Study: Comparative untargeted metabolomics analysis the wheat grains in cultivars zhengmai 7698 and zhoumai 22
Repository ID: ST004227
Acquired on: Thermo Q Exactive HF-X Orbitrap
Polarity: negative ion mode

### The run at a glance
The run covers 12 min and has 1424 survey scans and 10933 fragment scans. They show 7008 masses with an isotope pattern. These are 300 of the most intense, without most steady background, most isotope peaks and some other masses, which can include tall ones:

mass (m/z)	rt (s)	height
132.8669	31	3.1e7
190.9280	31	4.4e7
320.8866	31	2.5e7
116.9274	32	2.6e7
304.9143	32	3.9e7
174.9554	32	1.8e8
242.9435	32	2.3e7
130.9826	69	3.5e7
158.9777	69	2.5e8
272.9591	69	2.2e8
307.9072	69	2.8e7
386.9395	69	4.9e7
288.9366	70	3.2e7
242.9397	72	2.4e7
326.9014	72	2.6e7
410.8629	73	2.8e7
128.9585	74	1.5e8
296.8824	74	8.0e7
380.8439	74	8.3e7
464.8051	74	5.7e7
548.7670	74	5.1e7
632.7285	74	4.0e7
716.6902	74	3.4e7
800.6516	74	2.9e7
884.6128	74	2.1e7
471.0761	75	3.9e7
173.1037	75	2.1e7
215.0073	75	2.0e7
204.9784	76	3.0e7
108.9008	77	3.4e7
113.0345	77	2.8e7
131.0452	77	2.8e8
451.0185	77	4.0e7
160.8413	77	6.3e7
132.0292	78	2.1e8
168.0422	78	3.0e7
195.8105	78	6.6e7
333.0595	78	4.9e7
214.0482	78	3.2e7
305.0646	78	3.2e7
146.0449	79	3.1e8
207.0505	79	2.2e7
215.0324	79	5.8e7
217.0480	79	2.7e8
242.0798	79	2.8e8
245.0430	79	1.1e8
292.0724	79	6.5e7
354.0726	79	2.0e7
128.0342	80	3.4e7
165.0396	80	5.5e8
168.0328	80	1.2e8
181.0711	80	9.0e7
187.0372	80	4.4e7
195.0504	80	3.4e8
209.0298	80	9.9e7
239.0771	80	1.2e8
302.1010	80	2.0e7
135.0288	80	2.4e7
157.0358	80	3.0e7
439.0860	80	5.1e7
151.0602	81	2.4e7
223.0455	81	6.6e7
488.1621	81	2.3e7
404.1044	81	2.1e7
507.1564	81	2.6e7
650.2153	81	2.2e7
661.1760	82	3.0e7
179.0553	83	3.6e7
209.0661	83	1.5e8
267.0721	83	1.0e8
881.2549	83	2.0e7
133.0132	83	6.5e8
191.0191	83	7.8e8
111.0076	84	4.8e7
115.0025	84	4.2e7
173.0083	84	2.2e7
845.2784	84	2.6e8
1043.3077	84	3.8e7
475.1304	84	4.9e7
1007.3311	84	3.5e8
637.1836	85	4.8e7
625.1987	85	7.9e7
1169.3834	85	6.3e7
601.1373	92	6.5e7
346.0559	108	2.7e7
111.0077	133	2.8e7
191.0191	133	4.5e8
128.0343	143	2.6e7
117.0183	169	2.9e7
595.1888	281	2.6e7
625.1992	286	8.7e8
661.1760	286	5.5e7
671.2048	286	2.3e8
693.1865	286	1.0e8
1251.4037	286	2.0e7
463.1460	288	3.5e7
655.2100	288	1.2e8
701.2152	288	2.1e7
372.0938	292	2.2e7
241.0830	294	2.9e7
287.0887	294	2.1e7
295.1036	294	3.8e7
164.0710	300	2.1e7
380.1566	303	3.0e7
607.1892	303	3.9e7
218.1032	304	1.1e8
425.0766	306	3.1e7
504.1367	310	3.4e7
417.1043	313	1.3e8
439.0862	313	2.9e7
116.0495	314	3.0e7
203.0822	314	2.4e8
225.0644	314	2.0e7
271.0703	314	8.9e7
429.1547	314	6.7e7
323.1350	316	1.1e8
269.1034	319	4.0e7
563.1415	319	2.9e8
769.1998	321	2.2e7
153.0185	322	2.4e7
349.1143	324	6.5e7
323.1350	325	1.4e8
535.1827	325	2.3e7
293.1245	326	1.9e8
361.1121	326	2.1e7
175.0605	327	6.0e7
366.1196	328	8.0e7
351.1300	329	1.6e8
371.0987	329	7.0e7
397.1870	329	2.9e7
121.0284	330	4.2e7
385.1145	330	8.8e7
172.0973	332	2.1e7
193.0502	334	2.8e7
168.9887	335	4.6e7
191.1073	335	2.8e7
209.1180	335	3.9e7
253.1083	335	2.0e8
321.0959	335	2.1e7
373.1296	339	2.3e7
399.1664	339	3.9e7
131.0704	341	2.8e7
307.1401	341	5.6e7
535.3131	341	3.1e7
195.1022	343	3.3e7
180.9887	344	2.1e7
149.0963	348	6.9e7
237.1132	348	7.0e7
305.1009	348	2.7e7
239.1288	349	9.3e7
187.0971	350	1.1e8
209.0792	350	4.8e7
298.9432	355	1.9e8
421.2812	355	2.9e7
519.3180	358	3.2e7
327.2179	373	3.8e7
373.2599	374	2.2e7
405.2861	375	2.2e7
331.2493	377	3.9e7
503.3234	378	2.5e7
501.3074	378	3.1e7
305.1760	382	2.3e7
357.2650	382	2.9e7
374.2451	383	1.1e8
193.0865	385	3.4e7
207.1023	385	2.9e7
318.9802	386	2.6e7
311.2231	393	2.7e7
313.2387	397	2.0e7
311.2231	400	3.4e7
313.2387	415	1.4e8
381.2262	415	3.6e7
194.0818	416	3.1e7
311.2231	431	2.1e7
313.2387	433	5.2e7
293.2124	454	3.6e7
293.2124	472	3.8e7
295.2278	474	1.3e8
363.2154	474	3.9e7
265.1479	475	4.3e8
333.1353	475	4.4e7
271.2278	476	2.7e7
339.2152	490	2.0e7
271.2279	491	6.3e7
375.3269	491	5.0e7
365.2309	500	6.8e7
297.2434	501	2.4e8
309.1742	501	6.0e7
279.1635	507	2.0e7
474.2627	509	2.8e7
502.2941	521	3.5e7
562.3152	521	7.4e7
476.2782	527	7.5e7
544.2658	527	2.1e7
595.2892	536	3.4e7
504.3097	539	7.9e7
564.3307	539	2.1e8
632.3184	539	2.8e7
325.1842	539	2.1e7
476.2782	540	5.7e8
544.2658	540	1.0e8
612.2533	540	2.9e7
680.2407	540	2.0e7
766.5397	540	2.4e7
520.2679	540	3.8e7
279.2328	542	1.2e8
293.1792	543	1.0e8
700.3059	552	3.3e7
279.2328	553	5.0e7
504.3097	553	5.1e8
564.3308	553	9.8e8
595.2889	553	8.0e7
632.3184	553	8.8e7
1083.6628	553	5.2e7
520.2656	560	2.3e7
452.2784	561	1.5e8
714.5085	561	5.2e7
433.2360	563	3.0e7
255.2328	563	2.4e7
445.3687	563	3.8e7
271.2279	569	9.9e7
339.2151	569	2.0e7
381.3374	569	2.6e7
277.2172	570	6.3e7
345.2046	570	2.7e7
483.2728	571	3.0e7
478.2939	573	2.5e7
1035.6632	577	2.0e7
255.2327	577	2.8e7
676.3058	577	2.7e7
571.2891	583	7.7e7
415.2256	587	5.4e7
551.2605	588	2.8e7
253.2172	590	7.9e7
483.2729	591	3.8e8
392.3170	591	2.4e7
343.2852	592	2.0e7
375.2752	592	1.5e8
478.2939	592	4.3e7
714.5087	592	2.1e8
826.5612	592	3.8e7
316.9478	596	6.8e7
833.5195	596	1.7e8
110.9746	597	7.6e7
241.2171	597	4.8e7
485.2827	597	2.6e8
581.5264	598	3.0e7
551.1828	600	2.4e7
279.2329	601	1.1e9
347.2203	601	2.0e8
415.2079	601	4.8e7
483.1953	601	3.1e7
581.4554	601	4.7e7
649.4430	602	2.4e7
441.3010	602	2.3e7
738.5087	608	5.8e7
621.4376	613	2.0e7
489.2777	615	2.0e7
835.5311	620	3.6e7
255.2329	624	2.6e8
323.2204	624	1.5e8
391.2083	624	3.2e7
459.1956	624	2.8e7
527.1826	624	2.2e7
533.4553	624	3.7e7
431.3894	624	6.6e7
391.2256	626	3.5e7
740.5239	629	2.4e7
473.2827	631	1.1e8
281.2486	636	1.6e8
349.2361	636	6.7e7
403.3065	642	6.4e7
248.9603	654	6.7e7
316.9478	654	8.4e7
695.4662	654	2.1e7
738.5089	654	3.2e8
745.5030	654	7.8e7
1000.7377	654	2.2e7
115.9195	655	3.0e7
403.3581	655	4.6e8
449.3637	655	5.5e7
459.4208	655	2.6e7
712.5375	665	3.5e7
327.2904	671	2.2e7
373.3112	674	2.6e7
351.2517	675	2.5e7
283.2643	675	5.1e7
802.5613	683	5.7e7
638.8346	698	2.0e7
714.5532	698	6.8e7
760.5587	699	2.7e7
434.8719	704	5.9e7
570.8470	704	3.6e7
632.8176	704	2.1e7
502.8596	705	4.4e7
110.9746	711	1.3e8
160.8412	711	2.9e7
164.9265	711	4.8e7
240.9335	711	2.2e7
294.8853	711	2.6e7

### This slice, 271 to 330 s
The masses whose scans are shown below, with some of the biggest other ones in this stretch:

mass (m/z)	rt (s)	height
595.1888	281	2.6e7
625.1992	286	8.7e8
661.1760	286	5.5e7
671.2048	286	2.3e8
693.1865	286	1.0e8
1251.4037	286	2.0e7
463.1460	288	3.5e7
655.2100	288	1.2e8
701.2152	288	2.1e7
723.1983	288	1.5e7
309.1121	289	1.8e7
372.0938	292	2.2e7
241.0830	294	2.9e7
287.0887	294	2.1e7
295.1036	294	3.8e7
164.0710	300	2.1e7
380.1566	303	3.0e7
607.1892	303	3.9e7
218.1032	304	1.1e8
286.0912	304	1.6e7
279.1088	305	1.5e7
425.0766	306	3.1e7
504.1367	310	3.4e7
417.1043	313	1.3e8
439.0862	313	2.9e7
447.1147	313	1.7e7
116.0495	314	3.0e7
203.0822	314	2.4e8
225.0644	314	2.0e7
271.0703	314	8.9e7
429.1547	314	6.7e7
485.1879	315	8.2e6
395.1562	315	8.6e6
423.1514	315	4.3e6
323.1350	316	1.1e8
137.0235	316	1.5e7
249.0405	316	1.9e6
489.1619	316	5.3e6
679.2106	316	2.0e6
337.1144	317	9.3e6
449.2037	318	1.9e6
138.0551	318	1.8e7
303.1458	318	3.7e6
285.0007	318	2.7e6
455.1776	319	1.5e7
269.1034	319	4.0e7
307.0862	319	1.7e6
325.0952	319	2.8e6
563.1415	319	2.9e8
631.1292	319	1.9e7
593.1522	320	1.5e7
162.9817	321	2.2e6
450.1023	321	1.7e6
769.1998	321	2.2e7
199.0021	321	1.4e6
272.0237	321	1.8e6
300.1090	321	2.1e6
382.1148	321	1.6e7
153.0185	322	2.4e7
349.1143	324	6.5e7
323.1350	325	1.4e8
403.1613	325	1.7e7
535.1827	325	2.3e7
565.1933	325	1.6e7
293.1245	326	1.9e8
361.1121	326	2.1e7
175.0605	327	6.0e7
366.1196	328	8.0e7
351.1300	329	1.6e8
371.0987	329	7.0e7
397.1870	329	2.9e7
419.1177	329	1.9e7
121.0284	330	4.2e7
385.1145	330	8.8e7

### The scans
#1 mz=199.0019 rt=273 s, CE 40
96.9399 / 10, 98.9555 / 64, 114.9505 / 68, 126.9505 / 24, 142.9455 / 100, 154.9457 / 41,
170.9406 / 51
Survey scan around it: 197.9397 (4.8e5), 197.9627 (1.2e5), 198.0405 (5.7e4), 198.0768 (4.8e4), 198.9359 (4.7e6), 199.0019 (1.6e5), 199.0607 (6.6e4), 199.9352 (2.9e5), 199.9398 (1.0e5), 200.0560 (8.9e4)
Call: Reads as inorganic or metal-containing ion. The spectrum may be mixed.

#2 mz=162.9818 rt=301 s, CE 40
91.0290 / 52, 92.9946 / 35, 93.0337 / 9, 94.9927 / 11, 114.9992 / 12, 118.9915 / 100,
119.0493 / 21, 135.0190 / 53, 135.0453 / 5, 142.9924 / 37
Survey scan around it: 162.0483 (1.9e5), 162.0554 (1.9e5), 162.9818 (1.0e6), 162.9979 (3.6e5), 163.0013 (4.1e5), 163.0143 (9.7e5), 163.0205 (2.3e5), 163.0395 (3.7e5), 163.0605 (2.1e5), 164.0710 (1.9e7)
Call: Losses from the precursor: CO2 to 118.9915. The spectrum may be mixed.

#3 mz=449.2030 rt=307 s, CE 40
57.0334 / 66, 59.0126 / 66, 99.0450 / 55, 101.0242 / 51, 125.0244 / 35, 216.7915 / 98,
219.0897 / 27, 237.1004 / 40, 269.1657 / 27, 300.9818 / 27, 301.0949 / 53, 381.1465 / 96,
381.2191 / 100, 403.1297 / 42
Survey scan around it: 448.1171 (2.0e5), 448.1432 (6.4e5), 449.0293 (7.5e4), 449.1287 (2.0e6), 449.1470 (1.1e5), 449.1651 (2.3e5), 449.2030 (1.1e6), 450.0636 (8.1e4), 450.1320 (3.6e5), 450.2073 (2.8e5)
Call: C20H33O11-; most likely C20H34O11 as [M-H]-. No structure assigned. The spectrum may be mixed.

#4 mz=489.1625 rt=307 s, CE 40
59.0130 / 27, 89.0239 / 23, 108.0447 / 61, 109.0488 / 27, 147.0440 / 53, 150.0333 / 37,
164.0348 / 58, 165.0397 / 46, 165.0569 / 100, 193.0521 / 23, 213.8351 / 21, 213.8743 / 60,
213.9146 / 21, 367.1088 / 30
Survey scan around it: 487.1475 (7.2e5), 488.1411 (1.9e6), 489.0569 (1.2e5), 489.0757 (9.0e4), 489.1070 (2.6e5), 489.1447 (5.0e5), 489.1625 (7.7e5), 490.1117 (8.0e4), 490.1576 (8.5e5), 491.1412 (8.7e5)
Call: Losses from the precursor: C12H20O10 to 165.0569. The spectrum may be mixed.

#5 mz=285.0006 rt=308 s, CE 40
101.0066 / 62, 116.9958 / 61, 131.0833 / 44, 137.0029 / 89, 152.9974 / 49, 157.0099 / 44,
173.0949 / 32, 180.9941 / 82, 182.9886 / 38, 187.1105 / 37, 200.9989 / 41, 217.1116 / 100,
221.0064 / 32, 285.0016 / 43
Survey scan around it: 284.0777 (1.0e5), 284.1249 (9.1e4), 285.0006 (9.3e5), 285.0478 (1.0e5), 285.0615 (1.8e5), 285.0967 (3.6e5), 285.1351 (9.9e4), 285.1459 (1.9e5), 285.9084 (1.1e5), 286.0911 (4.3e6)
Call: No annotation. The spectrum may be mixed.

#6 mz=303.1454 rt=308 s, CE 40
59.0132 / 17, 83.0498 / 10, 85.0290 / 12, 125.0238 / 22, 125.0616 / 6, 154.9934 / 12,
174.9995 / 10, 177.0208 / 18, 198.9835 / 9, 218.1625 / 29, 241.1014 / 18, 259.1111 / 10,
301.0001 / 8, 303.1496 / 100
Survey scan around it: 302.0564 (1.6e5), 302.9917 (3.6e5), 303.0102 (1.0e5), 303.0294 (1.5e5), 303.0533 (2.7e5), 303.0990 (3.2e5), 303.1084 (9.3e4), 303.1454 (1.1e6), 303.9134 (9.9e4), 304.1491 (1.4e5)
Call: No annotation. The spectrum may be mixed.

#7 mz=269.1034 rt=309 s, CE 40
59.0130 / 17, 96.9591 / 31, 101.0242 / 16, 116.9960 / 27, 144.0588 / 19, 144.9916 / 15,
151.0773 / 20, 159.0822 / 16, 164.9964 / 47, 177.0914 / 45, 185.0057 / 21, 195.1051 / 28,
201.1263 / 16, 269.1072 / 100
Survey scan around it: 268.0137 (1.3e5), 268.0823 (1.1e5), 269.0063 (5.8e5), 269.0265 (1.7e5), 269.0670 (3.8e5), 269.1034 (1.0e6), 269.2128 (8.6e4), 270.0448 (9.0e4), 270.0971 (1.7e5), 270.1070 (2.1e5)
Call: Unassigned. The spectrum may be mixed.

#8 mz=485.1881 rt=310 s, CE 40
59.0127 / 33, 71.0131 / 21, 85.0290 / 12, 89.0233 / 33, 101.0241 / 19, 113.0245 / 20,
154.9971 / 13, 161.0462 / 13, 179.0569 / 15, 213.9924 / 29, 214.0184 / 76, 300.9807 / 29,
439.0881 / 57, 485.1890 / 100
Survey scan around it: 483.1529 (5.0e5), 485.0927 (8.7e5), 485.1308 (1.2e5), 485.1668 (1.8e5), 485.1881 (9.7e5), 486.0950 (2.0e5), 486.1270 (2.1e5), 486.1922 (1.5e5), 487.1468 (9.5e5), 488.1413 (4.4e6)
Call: Not annotated. The spectrum may be mixed.

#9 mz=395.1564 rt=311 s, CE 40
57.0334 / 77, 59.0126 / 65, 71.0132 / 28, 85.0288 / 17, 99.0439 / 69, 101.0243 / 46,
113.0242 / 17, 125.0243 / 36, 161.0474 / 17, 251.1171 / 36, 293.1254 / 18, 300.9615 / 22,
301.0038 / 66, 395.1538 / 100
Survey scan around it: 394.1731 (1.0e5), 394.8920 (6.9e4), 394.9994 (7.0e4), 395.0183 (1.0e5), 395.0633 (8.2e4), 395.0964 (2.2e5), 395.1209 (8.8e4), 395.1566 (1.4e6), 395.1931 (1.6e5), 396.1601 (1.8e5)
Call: Tentative composition C16H27O11-. This scan alone may not settle the call.
Peaks:
  57.0334: C3H5O-
  59.0126: C2H3O2-
  71.0132: C3H3O2-
  85.0288: C4H5O2-
  99.0439: C5H7O2-
  101.0243: C4H5O3-
  113.0242: C5H5O3-
  125.0243: C6H5O3-
  395.1538: C16H27O11- (precursor)

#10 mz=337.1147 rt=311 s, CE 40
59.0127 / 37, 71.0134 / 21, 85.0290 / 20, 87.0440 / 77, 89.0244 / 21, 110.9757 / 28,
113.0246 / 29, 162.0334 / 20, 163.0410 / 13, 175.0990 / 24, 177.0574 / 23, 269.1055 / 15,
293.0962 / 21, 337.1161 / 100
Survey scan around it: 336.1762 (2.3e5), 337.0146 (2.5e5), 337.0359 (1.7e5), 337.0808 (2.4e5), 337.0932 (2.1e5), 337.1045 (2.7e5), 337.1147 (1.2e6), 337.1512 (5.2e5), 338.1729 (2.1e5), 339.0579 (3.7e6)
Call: No annotation. The spectrum may be mixed.

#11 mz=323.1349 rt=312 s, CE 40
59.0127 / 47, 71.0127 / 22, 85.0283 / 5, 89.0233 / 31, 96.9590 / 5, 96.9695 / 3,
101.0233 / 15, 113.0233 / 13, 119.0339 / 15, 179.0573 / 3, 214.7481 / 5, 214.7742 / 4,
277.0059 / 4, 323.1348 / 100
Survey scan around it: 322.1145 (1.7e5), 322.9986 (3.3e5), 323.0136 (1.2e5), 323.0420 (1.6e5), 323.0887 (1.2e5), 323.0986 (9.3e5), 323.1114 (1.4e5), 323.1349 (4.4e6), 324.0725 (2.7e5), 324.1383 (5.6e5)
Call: No confident match or formula.

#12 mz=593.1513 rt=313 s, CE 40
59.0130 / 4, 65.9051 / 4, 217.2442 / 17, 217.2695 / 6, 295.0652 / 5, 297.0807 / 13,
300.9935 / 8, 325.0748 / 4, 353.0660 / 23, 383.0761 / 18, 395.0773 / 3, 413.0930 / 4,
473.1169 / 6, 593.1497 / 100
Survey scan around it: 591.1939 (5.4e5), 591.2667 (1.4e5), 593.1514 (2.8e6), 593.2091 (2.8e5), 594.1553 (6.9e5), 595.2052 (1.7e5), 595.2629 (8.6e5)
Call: [M-H]- of C27H30O15: Vicenin 2, O=c1cc(-c2ccc(O)cc2)oc2c(C3OC(CO)C(O)C(O)C3O)c(O)c(C3OC(CO)C(O)C(O)C3O)c(O)c12, or an isomer much like it. Likely class: Flavonoids.
Peaks:
  59.0130: C2H3O2-
  295.0652: C10H15O10-
  297.0807: C10H17O10-
  325.0748: C11H17O11-
  353.0660: C19H13O7-
  383.0761: C20H15O8-
  593.1497: C27H29O15- (precursor)
Possible structures for C27H30O15 [M-H]- (probability):
  Vicenin 2, O=c1cc(-c2ccc(O)cc2)oc2c(C3OC(CO)C(O)C(O)C3O)c(O)c(C3OC(CO)C(O)C(O)C3O)c(O)c12 44%
  COc1ccc(-c2cc(=O)c3c(O)c(C4OC(CO)C(O)C(O)C4O)c(O)c(C4OCC(O)C(O)C4O)c3o2)cc1O 4%
  O=c1c(C2OC(CO)C(O)C(O)C2O)c(-c2ccc(O)cc2)oc2c(C3OC(CO)C(O)C(O)C3O)c(O)cc(O)c12 3%
  O=c1c(-c2ccc(O)cc2)coc2c(C3OC(CO)C(O)C(O)C3O)c(O)c(C3OC(CO)C(O)C(O)C3O)c(O)c12 3%
  other 46%

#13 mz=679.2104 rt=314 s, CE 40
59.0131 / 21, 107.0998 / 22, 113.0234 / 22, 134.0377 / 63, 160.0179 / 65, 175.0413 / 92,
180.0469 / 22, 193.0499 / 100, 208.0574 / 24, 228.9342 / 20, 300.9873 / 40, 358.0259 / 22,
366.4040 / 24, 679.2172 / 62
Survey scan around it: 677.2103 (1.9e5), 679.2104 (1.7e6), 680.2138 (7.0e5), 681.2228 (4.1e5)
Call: No confident match or formula.

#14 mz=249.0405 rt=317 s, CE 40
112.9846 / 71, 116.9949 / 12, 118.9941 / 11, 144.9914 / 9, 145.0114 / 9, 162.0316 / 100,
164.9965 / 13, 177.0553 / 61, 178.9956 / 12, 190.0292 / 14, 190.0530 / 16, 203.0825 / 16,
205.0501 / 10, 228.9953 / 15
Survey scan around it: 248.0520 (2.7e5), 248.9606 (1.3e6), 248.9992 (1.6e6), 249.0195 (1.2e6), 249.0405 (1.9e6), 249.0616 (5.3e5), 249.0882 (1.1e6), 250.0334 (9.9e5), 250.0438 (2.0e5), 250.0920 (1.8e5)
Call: The ion is C12H9O6-. The spectrum may be mixed.

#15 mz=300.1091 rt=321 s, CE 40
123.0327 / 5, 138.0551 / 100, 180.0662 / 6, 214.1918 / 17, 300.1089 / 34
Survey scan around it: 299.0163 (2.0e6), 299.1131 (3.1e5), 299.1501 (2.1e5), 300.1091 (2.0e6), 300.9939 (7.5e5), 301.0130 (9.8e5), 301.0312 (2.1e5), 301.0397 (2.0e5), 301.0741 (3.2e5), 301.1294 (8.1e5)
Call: C13H18NO7-; most likely C13H19NO7 as [M-H]-. No structure assigned.
Peaks:
  138.0551: C7H8NO2-
  180.0662: C9H10NO3-
  300.1089: C13H18NO7- (precursor)
Possible structures for C13H19NO7 [M-H]- (probability):
  CCC1=C(C)C(=O)N(C2OC(CO)C(O)C(O)C2O)C1=O 33%
  other 67%

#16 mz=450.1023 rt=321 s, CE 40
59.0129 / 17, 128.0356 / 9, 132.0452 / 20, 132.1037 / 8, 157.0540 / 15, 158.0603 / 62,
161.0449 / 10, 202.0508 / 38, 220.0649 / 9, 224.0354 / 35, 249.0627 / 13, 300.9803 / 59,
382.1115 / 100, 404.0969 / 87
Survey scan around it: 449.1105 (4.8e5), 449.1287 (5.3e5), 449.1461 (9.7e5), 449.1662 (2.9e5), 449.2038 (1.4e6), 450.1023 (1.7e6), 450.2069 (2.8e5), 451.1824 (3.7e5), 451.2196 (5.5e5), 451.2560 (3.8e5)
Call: Tentative composition C18H21NNaO11-. Another ion of the same compound would help confirm this.
Peaks:
  59.0129: C2H3O2-
  132.0452: C8H6NO-
  158.0603: C10H8NO-
  161.0449: C6H9O5-
  249.0627: C12H11NO5-•
  300.9803: C8H6NaO11-
  382.1115: C17H20NO9-

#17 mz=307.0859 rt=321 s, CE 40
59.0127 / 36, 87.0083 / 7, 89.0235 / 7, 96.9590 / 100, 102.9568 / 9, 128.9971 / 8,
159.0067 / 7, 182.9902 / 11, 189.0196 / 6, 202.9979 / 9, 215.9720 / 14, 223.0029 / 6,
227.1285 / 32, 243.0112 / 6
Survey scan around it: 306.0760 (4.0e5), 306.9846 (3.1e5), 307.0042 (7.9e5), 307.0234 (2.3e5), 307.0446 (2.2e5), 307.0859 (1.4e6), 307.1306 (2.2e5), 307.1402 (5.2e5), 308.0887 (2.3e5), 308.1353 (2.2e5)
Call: Losses from the precursor: SO3 to 227.1285. The spectrum may be mixed.

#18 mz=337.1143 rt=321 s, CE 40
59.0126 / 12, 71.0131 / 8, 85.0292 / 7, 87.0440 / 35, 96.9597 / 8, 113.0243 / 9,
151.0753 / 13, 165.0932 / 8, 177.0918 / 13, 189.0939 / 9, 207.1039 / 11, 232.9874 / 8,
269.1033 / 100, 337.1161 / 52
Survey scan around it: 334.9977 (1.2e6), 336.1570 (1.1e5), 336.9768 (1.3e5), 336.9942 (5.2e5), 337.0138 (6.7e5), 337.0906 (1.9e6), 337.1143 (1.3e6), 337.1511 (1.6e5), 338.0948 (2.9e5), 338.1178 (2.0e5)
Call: Ranked ion formulas (unconfirmed): C14H25O5S2-, score 0.24. The spectrum may be mixed.

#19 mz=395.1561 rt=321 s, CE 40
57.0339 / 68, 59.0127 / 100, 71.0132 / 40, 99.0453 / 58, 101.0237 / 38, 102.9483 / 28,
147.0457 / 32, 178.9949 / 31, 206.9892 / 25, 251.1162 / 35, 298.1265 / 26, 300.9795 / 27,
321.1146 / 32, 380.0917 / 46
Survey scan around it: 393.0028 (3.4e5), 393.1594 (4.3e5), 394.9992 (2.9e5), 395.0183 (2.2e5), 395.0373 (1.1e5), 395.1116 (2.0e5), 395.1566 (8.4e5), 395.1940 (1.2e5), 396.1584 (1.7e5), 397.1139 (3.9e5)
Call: Not annotated. The spectrum may be mixed.

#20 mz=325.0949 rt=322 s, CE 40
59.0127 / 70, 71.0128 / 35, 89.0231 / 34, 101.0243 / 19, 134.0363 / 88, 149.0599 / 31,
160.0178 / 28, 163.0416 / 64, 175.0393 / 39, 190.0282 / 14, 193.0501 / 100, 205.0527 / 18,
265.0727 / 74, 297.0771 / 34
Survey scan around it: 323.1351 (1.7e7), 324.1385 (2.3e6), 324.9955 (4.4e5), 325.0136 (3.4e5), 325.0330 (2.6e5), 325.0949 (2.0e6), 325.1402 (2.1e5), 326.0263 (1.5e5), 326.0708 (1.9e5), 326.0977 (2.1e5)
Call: Losses from the precursor: C2H4O2 to 265.0727, C6H10O5 to 163.0416. Ranked ion formulas (unconfirmed): C16H13N4O4-, score 0.19.

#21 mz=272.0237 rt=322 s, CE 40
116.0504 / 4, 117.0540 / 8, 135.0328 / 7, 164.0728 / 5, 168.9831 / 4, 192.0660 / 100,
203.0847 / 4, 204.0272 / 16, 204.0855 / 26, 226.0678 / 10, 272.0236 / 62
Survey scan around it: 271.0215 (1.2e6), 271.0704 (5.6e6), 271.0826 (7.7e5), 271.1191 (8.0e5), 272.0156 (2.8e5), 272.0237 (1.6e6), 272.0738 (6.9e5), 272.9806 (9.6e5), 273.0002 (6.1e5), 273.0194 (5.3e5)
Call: Losses from the precursor: SO3 to 192.0660. Ranked ion formulas (unconfirmed): C10H10NO6S-, score 0.38.

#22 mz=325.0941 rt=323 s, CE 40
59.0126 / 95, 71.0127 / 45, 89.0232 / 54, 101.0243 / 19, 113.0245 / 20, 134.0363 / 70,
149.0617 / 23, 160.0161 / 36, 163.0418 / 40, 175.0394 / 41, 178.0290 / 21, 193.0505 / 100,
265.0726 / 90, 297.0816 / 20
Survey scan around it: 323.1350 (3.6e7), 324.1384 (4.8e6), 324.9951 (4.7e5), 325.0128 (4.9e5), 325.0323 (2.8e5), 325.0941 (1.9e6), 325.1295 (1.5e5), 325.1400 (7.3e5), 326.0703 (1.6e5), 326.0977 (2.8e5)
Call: Losses from the precursor: C5H8O4 to 193.0505. Ranked ion formulas (unconfirmed): C16H13N4O4-, score 0.60. Assuming C16H13N4O4-: assigned product ions: 175.0394 C10H7O3-, 113.0245 C5H5O3-, 101.0243 C4H5O3-, 89.0232 C3H5O3-, 71.0127 C3H3O2-, 59.0126 C2H3O2-. The spectrum may be mixed.

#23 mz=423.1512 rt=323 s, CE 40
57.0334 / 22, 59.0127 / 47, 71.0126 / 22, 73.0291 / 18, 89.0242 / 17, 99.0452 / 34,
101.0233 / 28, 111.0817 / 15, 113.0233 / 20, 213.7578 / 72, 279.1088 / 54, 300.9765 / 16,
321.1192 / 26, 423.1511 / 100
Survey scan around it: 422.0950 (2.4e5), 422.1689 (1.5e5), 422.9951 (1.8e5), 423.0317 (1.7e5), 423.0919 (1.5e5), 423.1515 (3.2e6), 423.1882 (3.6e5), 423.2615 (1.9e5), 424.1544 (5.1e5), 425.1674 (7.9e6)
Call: Losses from the precursor: C12H20O10 to 99.0452.

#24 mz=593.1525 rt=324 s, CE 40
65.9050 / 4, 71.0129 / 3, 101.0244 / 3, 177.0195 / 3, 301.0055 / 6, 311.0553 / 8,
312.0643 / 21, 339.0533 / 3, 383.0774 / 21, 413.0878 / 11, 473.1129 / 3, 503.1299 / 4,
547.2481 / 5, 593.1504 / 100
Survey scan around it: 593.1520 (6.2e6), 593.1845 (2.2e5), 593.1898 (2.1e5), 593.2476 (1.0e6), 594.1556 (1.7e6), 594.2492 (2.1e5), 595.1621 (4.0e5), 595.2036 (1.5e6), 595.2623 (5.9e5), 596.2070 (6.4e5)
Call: C27H29O15-; most likely C27H30O15 as [M-H]-. No structure assigned.

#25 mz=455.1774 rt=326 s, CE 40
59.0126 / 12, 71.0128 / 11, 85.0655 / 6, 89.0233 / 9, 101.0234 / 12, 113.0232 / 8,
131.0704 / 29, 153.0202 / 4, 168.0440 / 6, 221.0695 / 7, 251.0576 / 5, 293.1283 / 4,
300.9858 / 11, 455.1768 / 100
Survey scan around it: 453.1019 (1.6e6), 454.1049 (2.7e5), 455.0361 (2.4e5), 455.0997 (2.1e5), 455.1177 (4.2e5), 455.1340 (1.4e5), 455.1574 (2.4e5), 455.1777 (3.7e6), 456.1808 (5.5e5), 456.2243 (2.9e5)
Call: The ion is C18H31O13-.
Peaks:
  59.0126: C2H3O2-
  71.0128: C3H3O2-
  85.0655: C5H9O-
  89.0233: C3H5O3-
  101.0234: C4H5O3-
  113.0232: C5H5O3-
  131.0704: C6H11O3-
  455.1768: C18H31O13- (precursor)

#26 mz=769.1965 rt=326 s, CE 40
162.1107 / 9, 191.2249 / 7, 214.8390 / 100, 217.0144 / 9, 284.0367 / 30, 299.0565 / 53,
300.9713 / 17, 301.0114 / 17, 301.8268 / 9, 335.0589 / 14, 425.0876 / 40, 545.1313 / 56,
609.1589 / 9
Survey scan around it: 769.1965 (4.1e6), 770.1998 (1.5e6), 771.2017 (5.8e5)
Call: The ion is C37H37O18-. This scan alone may not settle the call.

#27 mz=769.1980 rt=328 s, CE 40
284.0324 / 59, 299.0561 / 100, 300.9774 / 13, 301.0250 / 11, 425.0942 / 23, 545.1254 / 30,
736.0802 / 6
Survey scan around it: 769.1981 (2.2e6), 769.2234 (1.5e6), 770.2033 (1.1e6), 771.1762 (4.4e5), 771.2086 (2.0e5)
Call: Tentative composition C37H37O18-. This scan alone may not settle the call.

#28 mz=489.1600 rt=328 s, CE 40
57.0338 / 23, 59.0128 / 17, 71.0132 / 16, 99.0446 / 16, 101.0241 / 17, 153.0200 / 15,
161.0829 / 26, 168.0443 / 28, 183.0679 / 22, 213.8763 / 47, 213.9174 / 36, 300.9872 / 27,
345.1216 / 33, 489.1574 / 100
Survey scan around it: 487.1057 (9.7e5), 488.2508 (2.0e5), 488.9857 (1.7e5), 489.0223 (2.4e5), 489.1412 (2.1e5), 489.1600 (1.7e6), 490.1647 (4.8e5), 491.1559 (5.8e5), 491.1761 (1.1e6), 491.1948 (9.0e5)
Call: Tentative composition C21H29O13-. This scan alone may not settle the call.

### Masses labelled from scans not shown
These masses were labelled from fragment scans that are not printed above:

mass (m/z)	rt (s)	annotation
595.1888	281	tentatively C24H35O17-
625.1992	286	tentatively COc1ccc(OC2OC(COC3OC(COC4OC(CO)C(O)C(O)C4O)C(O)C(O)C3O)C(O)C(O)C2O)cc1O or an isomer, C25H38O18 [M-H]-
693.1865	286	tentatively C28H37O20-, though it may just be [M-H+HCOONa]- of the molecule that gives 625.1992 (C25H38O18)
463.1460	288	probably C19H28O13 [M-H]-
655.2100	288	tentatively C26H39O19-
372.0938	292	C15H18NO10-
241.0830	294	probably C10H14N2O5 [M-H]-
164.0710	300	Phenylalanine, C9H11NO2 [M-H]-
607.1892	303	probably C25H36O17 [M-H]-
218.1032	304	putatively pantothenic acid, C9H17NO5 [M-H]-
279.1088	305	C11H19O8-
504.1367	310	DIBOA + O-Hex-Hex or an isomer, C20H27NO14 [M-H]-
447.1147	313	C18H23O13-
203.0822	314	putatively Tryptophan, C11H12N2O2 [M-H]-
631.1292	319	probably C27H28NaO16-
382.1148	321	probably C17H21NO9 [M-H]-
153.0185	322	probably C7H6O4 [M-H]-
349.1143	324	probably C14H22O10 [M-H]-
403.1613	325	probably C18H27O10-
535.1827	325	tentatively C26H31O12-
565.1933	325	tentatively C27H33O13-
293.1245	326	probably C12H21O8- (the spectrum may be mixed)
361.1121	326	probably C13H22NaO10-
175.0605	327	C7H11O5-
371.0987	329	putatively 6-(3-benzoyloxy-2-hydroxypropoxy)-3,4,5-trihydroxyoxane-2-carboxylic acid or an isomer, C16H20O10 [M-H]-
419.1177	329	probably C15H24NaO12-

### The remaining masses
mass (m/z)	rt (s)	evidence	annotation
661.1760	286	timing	probably [M+Cl]- of the molecule that gives 625.1992 (C25H38O18)
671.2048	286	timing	probably [M+HCOO]- of the molecule that gives 625.1992 (C25H38O18)
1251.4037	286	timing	probably [2M-H]- of the molecule that gives 625.1992 (C25H38O18)
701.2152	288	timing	probably [M+HCOO]- of the molecule that gives 655.2100 (tentatively C26H40O19)
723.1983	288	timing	probably [M-H+HCOONa]- of the molecule that gives 655.2100 (tentatively C26H40O19)
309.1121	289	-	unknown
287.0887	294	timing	probably [M+HCOO]- of the molecule that gives 241.0830 (C10H14N2O5)
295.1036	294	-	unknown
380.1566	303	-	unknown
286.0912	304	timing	probably [M-H+HCOONa]- of the molecule that gives 218.1032 (putatively pantothenic acid)
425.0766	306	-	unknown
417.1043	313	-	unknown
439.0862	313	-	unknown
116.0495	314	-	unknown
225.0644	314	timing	probably [M+Na-2H]- of the molecule that gives 203.0822 (putatively Tryptophan)
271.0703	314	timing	probably [M-H+HCOONa]- of the molecule that gives 203.0822 (putatively Tryptophan)
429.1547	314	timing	probably [2M+Na-2H]- of the molecule that gives 203.0822 (putatively Tryptophan)
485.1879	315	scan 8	unknown
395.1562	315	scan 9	tentatively C16H27O11-
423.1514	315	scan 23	unknown
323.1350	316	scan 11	unknown
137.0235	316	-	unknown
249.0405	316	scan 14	probably C12H9O6- (the spectrum may be mixed)
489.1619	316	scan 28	tentatively C21H29O13-
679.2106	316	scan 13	unknown
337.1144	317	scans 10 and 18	unknown
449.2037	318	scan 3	probably C20H34O11 [M-H]- (the spectrum may be mixed)
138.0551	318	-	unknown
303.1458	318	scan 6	unknown
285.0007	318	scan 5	unknown
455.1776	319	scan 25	C18H31O13-
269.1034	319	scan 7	unknown
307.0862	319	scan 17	unknown
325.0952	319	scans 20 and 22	unknown
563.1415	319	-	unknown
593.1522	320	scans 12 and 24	Vicenin 2 or an isomer, C27H30O15 [M-H]-
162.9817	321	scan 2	unknown
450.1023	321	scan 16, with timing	probably [M-H+HCOONa]- of the molecule that gives 382.1148 (C17H21NO9)
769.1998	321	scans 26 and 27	probably C37H37O18-
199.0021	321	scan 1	probably an inorganic or metal-containing ion
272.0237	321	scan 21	unknown
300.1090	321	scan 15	probably C13H19NO7 [M-H]-
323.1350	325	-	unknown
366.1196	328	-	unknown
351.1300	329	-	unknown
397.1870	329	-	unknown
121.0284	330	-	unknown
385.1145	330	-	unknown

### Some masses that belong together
- At 286 s, 4 masses probably come from one molecule, tentatively COc1ccc(OC2OC(COC3OC(COC4OC(CO)C(O)C(O)C4O)C(O)C(O)C3O)C(O)C(O)C2O)cc1O or an isomer (C25H38O18): 625.1992 [M-H]-, 671.2048 [M+HCOO]-, 661.1760 [M+Cl]- and 1251.4037 [2M-H]-.
- At 288 s, 3 masses probably come from one molecule, C26H40O19: 655.2100 [M-H]-, 701.2152 [M+HCOO]- and 723.1983 [M-H+HCOONa]-.
- At 294 s, 2 masses probably come from one molecule, C10H14N2O5: 241.0830 [M-H]- and 287.0887 [M+HCOO]-.
- At 304 s, 2 masses probably come from one molecule, putatively pantothenic acid (C9H17NO5): 218.1032 [M-H]- and 286.0912 [M-H+HCOONa]-.
- At 314 s, 4 masses probably come from one molecule, putatively Tryptophan (C11H12N2O2): 203.0822 [M-H]-, 225.0644 [M+Na-2H]-, 271.0703 [M-H+HCOONa]- and 429.1547 [2M+Na-2H]-.
- At 321 s, 2 masses probably come from one molecule, C17H21NO9: 382.1148 [M-H]- and 450.1023 [M-H+HCOONa]-.